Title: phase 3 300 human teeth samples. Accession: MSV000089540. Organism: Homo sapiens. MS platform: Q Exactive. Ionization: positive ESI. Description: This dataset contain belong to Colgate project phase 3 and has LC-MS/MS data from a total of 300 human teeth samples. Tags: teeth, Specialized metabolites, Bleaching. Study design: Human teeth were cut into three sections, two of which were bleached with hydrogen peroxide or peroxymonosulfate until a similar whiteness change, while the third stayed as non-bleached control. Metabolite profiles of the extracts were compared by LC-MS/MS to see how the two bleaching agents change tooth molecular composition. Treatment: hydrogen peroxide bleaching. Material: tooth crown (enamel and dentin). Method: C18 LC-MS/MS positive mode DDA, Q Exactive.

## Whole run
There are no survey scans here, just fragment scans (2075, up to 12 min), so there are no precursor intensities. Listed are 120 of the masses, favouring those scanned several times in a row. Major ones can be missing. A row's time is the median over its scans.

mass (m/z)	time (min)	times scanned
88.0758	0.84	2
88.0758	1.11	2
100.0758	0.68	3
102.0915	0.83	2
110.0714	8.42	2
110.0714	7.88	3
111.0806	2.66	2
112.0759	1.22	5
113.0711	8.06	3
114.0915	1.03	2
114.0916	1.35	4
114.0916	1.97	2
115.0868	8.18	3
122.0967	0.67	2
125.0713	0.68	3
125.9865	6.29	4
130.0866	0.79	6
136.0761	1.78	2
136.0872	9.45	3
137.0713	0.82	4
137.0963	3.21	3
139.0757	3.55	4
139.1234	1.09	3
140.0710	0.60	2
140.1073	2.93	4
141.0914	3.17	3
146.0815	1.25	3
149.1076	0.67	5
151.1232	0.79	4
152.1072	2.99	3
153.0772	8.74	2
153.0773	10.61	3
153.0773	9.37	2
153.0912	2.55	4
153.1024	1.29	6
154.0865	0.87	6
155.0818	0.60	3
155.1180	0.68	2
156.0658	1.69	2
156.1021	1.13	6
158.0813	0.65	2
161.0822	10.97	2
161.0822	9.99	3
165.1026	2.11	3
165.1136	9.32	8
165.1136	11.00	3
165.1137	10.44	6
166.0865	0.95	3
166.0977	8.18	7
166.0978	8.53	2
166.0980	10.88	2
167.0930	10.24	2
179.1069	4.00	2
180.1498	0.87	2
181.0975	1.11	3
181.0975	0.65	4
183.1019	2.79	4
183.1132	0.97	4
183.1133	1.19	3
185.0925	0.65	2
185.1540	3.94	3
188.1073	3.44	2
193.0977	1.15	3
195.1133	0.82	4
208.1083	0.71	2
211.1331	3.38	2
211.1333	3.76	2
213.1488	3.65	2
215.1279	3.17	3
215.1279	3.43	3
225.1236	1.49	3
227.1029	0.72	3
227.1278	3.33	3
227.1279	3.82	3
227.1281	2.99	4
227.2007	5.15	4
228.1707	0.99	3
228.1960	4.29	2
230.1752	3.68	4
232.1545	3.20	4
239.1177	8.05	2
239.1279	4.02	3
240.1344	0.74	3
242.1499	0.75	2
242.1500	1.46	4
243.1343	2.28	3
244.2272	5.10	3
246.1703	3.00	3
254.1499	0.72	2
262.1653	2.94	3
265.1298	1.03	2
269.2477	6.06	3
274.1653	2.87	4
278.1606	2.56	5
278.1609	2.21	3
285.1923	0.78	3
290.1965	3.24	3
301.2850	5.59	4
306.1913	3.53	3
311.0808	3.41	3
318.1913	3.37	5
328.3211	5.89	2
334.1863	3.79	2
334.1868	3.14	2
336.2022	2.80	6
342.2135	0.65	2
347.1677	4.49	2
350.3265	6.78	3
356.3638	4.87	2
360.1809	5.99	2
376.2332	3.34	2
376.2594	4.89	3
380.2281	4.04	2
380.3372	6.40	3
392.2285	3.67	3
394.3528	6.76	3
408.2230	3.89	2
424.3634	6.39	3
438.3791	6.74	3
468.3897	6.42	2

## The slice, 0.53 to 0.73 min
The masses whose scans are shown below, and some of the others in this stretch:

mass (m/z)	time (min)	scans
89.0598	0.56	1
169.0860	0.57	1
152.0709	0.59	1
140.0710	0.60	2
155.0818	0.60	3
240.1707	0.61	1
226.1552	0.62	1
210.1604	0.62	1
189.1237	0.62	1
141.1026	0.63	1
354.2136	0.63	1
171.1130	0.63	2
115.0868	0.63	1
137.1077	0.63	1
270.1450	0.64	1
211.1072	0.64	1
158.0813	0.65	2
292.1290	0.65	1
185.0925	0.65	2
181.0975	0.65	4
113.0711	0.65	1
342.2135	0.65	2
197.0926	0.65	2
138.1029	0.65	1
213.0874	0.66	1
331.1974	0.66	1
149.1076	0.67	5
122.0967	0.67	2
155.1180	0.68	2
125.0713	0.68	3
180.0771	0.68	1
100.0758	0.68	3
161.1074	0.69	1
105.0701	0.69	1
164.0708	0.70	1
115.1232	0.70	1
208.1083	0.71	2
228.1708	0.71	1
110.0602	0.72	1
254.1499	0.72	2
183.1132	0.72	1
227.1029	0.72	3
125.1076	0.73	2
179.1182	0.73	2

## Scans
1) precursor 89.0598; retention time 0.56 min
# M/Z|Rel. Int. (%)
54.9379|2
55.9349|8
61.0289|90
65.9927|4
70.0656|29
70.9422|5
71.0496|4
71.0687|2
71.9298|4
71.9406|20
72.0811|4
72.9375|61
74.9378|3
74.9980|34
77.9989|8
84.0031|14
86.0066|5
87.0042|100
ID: Precursor loses C2H4 to 61.0289. Fragments with one fitting formula: 61.0289 C2H5O2+. No formula scored well. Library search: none.

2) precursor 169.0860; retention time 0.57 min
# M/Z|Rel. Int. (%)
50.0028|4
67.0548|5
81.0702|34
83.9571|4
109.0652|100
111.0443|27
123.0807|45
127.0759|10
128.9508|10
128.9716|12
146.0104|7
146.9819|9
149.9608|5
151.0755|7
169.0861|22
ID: Likely formula C9H12O3 ([M+H]+, ion C9H13O3+). Confidence 0.94.
Structure candidates for C9H12O3 [M+H]+, most likely first:
  3-methyl-2-(3-oxobutyl)-2H-furan-5-one, CC(=O)CCC1OC(=O)C=C1C 40%
  3,5-dimethyl-5-(2-oxopropyl)furan-2-one, CC(=O)CC1(C)C=C(C)C(=O)O1 10%
  CC(=O)CCC1=C(C)COC1=O (in silico) 5%
  other 45%
Assigned peaks:
  67.0548: C5H7+
  81.0702: C6H9+ (C3H4O3 lost)
  109.0652: C7H9O+ (C2H4O2 lost)
  111.0443: C6H7O2+ (C3H6O lost)
  123.0807: C8H11O+ (CH2O2 lost)
  127.0759: C7H11O2+ (C2H2O lost)
  151.0755: C9H11O2+ (H2O lost)
  169.0861: C9H13O3+ precursor

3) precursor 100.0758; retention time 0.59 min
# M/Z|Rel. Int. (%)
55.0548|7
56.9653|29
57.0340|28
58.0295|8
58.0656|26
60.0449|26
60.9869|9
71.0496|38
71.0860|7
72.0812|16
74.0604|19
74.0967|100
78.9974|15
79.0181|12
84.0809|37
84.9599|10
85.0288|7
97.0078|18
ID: The ion is C5H10NO+.

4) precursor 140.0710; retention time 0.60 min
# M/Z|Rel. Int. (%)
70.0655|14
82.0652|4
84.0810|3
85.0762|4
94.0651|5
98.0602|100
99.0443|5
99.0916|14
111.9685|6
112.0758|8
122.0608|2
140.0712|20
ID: The ion is C7H10NO2+. Confidence 0.98.
Assigned peaks:
  70.0655: C4H8N+ (C3H2O2 lost)
  94.0651: C6H8N+ (CH2O2 lost)
  98.0602: C5H8NO+ (C2H2O lost)
  99.0443: C5H7O2+ (C2H3N lost)
  112.0758: C6H10NO+ (CO lost)
  140.0712: C7H10NO2+ precursor

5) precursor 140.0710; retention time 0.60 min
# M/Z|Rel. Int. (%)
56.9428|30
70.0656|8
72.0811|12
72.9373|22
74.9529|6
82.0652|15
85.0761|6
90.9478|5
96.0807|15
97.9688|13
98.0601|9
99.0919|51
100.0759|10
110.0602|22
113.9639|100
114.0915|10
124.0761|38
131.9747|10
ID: The ion is C7H10NO2+. Another ion of the same compound would help confirm this. Much of the strong signal is not assigned to this ion.

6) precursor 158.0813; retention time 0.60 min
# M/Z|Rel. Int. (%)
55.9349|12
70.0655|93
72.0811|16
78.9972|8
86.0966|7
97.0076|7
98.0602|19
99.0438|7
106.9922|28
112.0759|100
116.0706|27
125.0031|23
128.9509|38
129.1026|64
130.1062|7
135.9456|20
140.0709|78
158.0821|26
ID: Tentatively N-acetylproline, CC(=O)N1CCCC1C(=O)O (C7H11NO3, [M+H]+). Confidence 0.68.
Structure candidates for C7H11NO3 [M+H]+, most likely first:
  N-acetylproline, CC(=O)N1CCCC1C(=O)O 68%
  other 32%
Assigned peaks:
  70.0655: C4H8N+ (C3H4O3 lost)
  72.0811: C4H10N+ (C3H2O3 lost)
  86.0966: C5H12N+ (C2O3 lost)
  98.0602: C5H8NO+ (C2H4O2 lost)
  99.0438: C5H7O2+ (C2H5NO lost)
  112.0759: C6H10NO+ (CH2O2 lost)
  116.0706: C5H10NO2+ (C2H2O lost)
  140.0709: C7H10NO2+ (H2O lost)
  158.0821: C7H12NO3+ precursor

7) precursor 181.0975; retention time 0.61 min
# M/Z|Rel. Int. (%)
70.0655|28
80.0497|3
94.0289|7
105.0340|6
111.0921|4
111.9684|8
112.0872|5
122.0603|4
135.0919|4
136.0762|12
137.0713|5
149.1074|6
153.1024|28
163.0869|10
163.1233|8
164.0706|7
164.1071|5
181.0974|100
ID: The ion is C9H13N2O2+. Confidence 0.99.
Assigned peaks:
  70.0655: C4H8N+
  80.0497: C5H6N+
  94.0289: C5H4NO+ (C4H9NO lost)
  105.0340: C7H5O+ (C2H8N2O lost)
  111.0921: C6H11N2+ (C3H2O2 lost)
  122.0603: C7H8NO+ (C2H5NO lost)
  135.0919: C8H11N2+ (CH2O2 lost)
  136.0762: C8H10NO+ (CH3NO lost)
  137.0713: C7H9N2O+ (C2H4O lost)
  153.1024: C8H13N2O+ (CO lost)
  163.0869: C9H11N2O+ (H2O lost)
  164.0706: C9H10NO2+ (NH3 lost)
  181.0974: C9H13N2O2+ precursor

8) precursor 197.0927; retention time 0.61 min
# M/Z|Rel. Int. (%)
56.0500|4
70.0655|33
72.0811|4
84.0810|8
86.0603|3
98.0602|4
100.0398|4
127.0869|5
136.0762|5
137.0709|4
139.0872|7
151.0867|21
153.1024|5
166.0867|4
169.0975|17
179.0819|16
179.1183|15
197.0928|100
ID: The ion is C9H13N2O3+. Confidence 0.99.
Assigned peaks:
  56.0500: C3H6N+
  70.0655: C4H8N+
  72.0811: C4H10N+
  84.0810: C5H10N+
  86.0603: C4H8NO+
  98.0602: C5H8NO+ (C4H5NO2 lost)
  100.0398: C4H6NO2+ (C5H7NO lost)
  127.0869: C6H11N2O+ (C3H2O2 lost)
  136.0762: C8H10NO+ (CH3NO2 lost)
  137.0709: C7H9N2O+ (C2H4O2 lost)
  139.0872: C7H11N2O+ (C2H2O2 lost)
  151.0867: C8H11N2O+ (CH2O2 lost)
  153.1024: C8H13N2O+ (CO2 lost)
  169.0975: C8H13N2O2+ (CO lost)
  179.0819: C9H11N2O2+ (H2O lost)
  197.0928: C9H13N2O3+ precursor

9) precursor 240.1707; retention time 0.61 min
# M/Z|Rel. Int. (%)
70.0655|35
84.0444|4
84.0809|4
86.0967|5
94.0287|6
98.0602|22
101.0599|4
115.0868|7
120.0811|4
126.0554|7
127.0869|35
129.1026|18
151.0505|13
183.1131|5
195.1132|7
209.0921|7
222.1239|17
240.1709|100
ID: Tentative composition C12H22N3O2+. Confidence 0.69.
Assigned peaks:
  70.0655: C4H8N+
  84.0444: C4H6NO+
  84.0809: C5H10N+
  86.0967: C5H12N+
  94.0287: C5H4NO+
  98.0602: C5H8NO+
  101.0599: C5H9O2+
  115.0868: C5H11N2O+
  120.0811: C8H10N+
  126.0554: C6H8NO2+
  127.0869: C6H11N2O+
  129.1026: C6H13N2O+
  183.1131: C9H15N2O2+ (C3H7N lost)
  195.1132: C10H15N2O2+ (C2H7N lost)
  240.1709: C12H22N3O2+ precursor

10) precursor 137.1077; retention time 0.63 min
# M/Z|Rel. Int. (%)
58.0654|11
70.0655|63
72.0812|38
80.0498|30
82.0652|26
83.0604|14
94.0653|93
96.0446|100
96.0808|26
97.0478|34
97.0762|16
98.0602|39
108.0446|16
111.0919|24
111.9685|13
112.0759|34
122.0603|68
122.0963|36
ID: Tentative composition C8H13N2+.

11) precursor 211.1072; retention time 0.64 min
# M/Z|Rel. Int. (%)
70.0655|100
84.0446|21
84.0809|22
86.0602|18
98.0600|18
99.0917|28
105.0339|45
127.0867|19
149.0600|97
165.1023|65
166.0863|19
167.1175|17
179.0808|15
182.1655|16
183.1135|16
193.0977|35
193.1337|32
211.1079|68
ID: The ion is C10H15N2O3+. Confidence 1.00. Likely class: Carboxylic acids and derivatives.
Assigned peaks:
  70.0655: C4H8N+
  84.0446: C4H6NO+
  84.0809: C5H10N+
  86.0602: C4H8NO+
  98.0600: C5H8NO+
  99.0917: C5H11N2+
  105.0339: C7H5O+
  127.0867: C6H11N2O+ (C4H4O2 lost)
  149.0600: C9H9O2+ (CH6N2O lost)
  165.1023: C9H13N2O+ (CH2O2 lost)
  166.0863: C9H12NO2+ (CH3NO lost)
  167.1175: C9H15N2O+ (CO2 lost)
  183.1135: C9H15N2O2+ (CO lost)
  193.0977: C10H13N2O2+ (H2O lost)
  211.1079: C10H15N2O3+ precursor

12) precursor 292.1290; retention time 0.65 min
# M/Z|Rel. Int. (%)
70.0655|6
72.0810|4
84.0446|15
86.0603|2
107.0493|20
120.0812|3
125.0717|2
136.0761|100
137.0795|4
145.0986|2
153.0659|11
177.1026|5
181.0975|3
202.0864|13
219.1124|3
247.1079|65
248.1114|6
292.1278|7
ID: Tentative composition C14H18N3O4+. Confidence 0.76. Likely class: Carboxylic acids and derivatives.
Assigned peaks:
  70.0655: C4H8N+
  84.0446: C4H6NO+
  107.0493: C7H7O+
  136.0761: C8H10NO+
  153.0659: C7H9N2O2+
  177.1026: C10H13N2O+
  202.0864: C12H12NO2+ (C2H6N2O2 lost)
  247.1079: C13H15N2O3+ (CH3NO lost)
  292.1278: C14H18N3O4+ precursor

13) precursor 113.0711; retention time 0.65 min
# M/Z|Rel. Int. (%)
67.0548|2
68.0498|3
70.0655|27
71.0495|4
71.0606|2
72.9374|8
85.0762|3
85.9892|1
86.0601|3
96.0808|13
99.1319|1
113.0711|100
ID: Likely formula C5H8N2O ([M+H]+, ion C5H9N2O+). Confidence 0.75.
Assigned peaks:
  68.0498: C4H6N+ (CH3NO lost)
  70.0655: C4H8N+ (HNCO lost)
  71.0495: C4H7O+ (CH2N2 lost)
  71.0606: C3H7N2+ (C2H2O lost)
  85.0762: C4H9N2+ (CO lost)
  86.0601: C4H8NO+ (HCN lost)
  113.0711: C5H9N2O+ precursor

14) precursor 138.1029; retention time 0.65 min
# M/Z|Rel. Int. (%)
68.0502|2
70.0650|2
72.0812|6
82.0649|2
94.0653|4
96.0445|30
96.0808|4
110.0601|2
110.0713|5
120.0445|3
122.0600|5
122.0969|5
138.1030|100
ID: Likely formula C7H11N3 ([M+H]+, ion C7H12N3+).

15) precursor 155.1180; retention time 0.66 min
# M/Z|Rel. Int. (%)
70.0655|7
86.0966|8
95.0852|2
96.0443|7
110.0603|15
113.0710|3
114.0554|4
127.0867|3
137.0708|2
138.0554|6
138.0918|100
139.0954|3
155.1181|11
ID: The ion is C8H15N2O+. Confidence 1.00.
Assigned peaks:
  70.0655: C4H8N+ (C4H7NO lost)
  86.0966: C5H12N+ (C3H3NO lost)
  96.0443: C5H6NO+ (C3H9N lost)
  110.0603: C6H8NO+ (C2H7N lost)
  138.0918: C8H12NO+ (NH3 lost)
  155.1181: C8H15N2O+ precursor

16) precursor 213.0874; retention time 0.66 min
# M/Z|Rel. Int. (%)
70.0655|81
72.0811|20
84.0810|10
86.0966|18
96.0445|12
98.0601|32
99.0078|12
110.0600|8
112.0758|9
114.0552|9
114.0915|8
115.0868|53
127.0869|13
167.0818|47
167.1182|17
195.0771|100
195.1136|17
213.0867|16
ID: [M+H]+ of C9H12N2O4; a weak lead is 4-oxo-4-[(2-oxopiperidin-3-yl)amino]but-2-enoic acid, O=C(O)C=CC(=O)NC1CCCNC1=O or something close to it. Confidence 0.51. Likely class: Carboxylic acids and derivatives.
Structure candidates for C9H12N2O4 [M+H]+, most likely first:
  4-oxo-4-[(2-oxopiperidin-3-yl)amino]but-2-enoic acid, O=C(O)C=CC(=O)NC1CCCNC1=O 20%
  other 80%
Assigned peaks:
  70.0655: C4H8N+
  72.0811: C4H10N+
  84.0810: C5H10N+
  96.0445: C5H6NO+
  98.0601: C5H8NO+
  99.0078: C4H3O3+
  110.0600: C6H8NO+
  112.0758: C6H10NO+
  114.0552: C5H8NO2+ (C4H5NO2 lost)
  114.0915: C6H12NO+ (C3HNO3 lost)
  115.0868: C5H11N2O+ (C4H2O3 lost)
  127.0869: C6H11N2O+ (C3H2O3 lost)
  167.0818: C8H11N2O2+ (CH2O2 lost)
  195.0771: C9H11N2O3+ (H2O lost)
  213.0867: C9H13N2O4+ precursor

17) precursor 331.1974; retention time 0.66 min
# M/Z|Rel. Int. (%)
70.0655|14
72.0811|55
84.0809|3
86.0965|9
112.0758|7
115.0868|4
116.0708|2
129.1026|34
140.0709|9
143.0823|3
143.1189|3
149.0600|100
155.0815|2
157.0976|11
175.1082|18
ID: Tentative composition C14H27N4O5+. Confidence 0.55.
Assigned peaks:
  70.0655: C4H8N+
  72.0811: C4H10N+
  86.0965: C5H12N+
  112.0758: C6H10NO+
  115.0868: C5H11N2O+
  129.1026: C6H13N2O+
  140.0709: C7H10NO2+
  149.0600: C9H9O2+
  157.0976: C7H13N2O2+
  175.1082: C7H15N2O3+

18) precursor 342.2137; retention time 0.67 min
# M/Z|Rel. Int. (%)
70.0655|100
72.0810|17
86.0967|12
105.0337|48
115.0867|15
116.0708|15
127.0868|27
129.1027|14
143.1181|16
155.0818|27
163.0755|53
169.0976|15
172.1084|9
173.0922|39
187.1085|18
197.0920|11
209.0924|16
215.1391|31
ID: Likely formula C15H27N5O4 ([M+H]+, ion C15H28N5O4+). Confidence 0.85.
Assigned peaks:
  70.0655: C4H8N+
  72.0810: C4H10N+
  86.0967: C5H12N+
  105.0337: C7H5O+
  115.0867: C5H11N2O+
  116.0708: C5H10NO2+
  127.0868: C6H11N2O+
  129.1027: C6H13N2O+
  143.1181: C7H15N2O+
  155.0818: C7H11N2O2+
  163.0755: C10H11O2+
  169.0976: C8H13N2O2+
  172.1084: C7H14N3O2+
  173.0922: C7H13N2O3+
  187.1085: C8H15N2O3+
  197.0920: C9H13N2O3+
  209.0924: C10H13N2O3+
  215.1391: C10H19N2O3+

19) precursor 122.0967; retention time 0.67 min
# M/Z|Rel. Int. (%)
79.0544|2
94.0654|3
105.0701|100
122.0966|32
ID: The ion is C8H12N+. Confidence 1.00.
Assigned peaks:
  105.0701: C8H9+ (NH3 lost)
  122.0966: C8H12N+ precursor

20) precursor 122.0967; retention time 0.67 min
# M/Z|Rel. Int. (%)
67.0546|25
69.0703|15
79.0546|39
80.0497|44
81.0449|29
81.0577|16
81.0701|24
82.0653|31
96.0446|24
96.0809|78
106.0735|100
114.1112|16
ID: Likely formula C8H11N ([M+H]+, ion C8H12N+). Confidence 0.92.
Structure candidates for C8H11N [M+H]+, most likely first:
  Phenethylamine, NCCc1ccccc1 10%
  other 90%
Assigned peaks:
  67.0546: C5H7+ (C3H5N lost)
  69.0703: C5H9+ (C3H3N lost)
  79.0546: C6H7+ (C2H5N lost)
  80.0497: C5H6N+ (C3H6 lost)
  81.0701: C6H9+ (C2H3N lost)
  82.0653: C5H8N+ (C3H4 lost)
  96.0809: C6H10N+ (C2H2 lost)

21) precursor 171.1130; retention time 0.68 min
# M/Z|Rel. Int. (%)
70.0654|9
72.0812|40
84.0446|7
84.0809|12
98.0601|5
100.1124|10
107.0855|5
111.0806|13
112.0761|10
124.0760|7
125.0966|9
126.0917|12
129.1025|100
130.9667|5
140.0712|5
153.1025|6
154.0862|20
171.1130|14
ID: The ion is C8H15N2O2+. Confidence 1.00.
Assigned peaks:
  70.0654: C4H8N+
  72.0812: C4H10N+ (C4H5NO2 lost)
  84.0446: C4H6NO+ (C4H9NO lost)
  84.0809: C5H10N+ (C3H5NO2 lost)
  98.0601: C5H8NO+ (C3H7NO lost)
  100.1124: C6H14N+ (C2HNO2 lost)
  111.0806: C7H11O+ (CH4N2O lost)
  112.0761: C6H10NO+ (C2H5NO lost)
  124.0760: C7H10NO+ (CH5NO lost)
  126.0917: C7H12NO+ (CH3NO lost)
  129.1025: C6H13N2O+ (C2H2O lost)
  140.0712: C7H10NO2+ (CH5N lost)
  153.1025: C8H13N2O+ (H2O lost)
  154.0862: C8H12NO2+ (NH3 lost)
  171.1130: C8H15N2O2+ precursor

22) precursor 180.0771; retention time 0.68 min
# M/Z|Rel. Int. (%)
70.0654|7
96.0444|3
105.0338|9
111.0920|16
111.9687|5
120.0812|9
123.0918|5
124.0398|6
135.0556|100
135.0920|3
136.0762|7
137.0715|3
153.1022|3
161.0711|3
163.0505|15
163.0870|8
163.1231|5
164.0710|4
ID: Likely formula C8H9N3O2 ([M+H]+, ion C8H10N3O2+). Confidence 0.85.
Assigned peaks:
  70.0654: C4H8N+
  105.0338: C7H5O+ (CH5N3O lost)
  124.0398: C6H6NO2+ (C2H4N2 lost)
  135.0556: C7H7N2O+ (CH3NO lost)
  163.0505: C8H7N2O2+ (NH3 lost)

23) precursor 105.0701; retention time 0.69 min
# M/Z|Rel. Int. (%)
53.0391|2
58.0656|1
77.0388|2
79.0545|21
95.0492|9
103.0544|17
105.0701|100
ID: Elutes with scan 20, and together they fit one molecule, C8H11N, as [M+H]+ there and [M+H-NH3]+ here. That would make the ion C8H9+.
Assigned peaks:
  53.0391: C4H5+ (C4H4 lost)
  77.0388: C6H5+ (C2H4 lost)
  79.0545: C6H7+ (C2H2 lost)
  105.0701: C8H9+ precursor

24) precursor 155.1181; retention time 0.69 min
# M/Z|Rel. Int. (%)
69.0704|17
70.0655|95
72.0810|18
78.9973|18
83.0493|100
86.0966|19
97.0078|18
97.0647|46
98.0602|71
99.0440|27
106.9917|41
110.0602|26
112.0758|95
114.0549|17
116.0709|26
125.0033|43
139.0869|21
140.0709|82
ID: The ion is C8H15N2O+. Confidence 0.99.
Assigned peaks:
  69.0704: C5H9+ (C3H6N2O lost)
  70.0655: C4H8N+ (C4H7NO lost)
  72.0810: C4H10N+ (C4H5NO lost)
  83.0493: C5H7O+ (C3H8N2 lost)
  86.0966: C5H12N+ (C3H3NO lost)
  97.0647: C6H9O+ (C2H6N2 lost)
  98.0602: C5H8NO+ (C3H7N lost)
  110.0602: C6H8NO+ (C2H7N lost)
  112.0758: C6H10NO+ (C2H5N lost)
  139.0869: C7H11N2O+ (CH4 lost)

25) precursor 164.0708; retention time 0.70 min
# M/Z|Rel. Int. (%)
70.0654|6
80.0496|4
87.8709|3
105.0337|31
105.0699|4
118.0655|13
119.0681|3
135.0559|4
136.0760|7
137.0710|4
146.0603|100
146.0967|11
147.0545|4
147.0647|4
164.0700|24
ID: The ion is C9H10NO2+. Confidence 1.00.
Assigned peaks:
  105.0337: C7H5O+ (C2H5NO lost)
  105.0699: C8H9+ (CHNO2 lost)
  118.0655: C8H8N+ (CH2O2 lost)
  136.0760: C8H10NO+ (CO lost)
  146.0603: C9H8NO+ (H2O lost)
  164.0700: C9H10NO2+ precursor

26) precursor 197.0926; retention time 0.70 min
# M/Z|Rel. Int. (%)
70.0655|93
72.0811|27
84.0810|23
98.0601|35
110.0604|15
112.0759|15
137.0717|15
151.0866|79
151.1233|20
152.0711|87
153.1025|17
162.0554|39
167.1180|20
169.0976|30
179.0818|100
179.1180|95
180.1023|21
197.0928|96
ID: The ion is C9H13N2O3+. Confidence 0.91.
Assigned peaks:
  70.0655: C4H8N+
  72.0811: C4H10N+
  84.0810: C5H10N+
  98.0601: C5H8NO+ (C4H5NO2 lost)
  110.0604: C6H8NO+ (C3H5NO2 lost)
  112.0759: C6H10NO+ (C3H3NO2 lost)
  137.0717: C7H9N2O+ (C2H4O2 lost)
  151.0866: C8H11N2O+ (CH2O2 lost)
  152.0711: C8H10NO2+ (CH3NO lost)
  153.1025: C8H13N2O+ (CO2 lost)
  162.0554: C9H8NO2+ (H2O + NH3 lost)
  169.0976: C8H13N2O2+ (CO lost)
  179.0818: C9H11N2O2+ (H2O lost)
  197.0928: C9H13N2O3+ precursor

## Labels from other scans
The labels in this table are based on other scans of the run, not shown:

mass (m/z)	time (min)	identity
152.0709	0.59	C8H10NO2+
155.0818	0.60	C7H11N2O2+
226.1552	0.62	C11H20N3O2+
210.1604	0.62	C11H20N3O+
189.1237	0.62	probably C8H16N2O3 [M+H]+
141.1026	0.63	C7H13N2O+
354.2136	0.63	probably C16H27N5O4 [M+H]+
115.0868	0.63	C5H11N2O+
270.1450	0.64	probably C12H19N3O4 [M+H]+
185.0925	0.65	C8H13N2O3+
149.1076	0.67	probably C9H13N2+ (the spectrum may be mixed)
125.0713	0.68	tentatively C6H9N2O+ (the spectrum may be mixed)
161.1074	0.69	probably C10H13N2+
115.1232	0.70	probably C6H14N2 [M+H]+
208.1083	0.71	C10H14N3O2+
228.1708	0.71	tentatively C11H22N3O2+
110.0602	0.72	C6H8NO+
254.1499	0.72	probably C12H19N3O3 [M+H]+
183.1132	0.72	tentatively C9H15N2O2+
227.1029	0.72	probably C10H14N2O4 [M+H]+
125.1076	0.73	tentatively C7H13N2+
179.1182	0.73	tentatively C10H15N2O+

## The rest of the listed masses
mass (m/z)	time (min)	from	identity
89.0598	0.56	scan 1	not assigned
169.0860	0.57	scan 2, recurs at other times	probably C9H12O3 [M+H]+ (perhaps background, or a peak's tail)
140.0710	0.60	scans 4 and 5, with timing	probably [M+H-H2O]+ of the molecule that gives 158.0813 (tentatively N-acetylproline)
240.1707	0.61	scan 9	tentatively C12H22N3O2+
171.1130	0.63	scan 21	C8H15N2O2+
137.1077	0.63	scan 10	tentatively C8H13N2+
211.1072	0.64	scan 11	C10H15N2O3+
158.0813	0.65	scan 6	tentatively N-acetylproline, C7H11NO3 [M+H]+
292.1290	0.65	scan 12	tentatively C14H18N3O4+
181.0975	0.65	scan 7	C9H13N2O2+
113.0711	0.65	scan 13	probably C5H8N2O [M+H]+
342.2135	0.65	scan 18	probably C15H27N5O4 [M+H]+
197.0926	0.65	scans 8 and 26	C9H13N2O3+
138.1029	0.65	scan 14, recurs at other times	probably C7H11N3 [M+H]+ (perhaps background, or a peak's tail)
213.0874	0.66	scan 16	tentatively 4-oxo-4-[(2-oxopiperidin-3-yl)amino]but-2-enoic acid or an isomer, C9H12N2O4 [M+H]+
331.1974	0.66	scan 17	tentatively C14H27N4O5+
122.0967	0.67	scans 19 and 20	probably C8H11N [M+H]+
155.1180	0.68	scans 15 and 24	C8H15N2O+
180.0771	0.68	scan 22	probably C8H9N3O2 [M+H]+
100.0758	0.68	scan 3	probably C5H10NO+
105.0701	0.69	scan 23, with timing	probably [M+H-NH3]+ of the molecule that gives 122.0967 (C8H11N)
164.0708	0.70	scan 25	C9H10NO2+

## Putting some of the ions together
- At 0.65 min, 2 masses probably come from one molecule, tentatively N-acetylproline (C7H11NO3): 158.0813 [M+H]+ and 140.0710 [M+H-H2O]+.
- At 0.67 min, 2 masses probably come from one molecule, C8H11N: 122.0967 [M+H]+ and 105.0701 [M+H-NH3]+.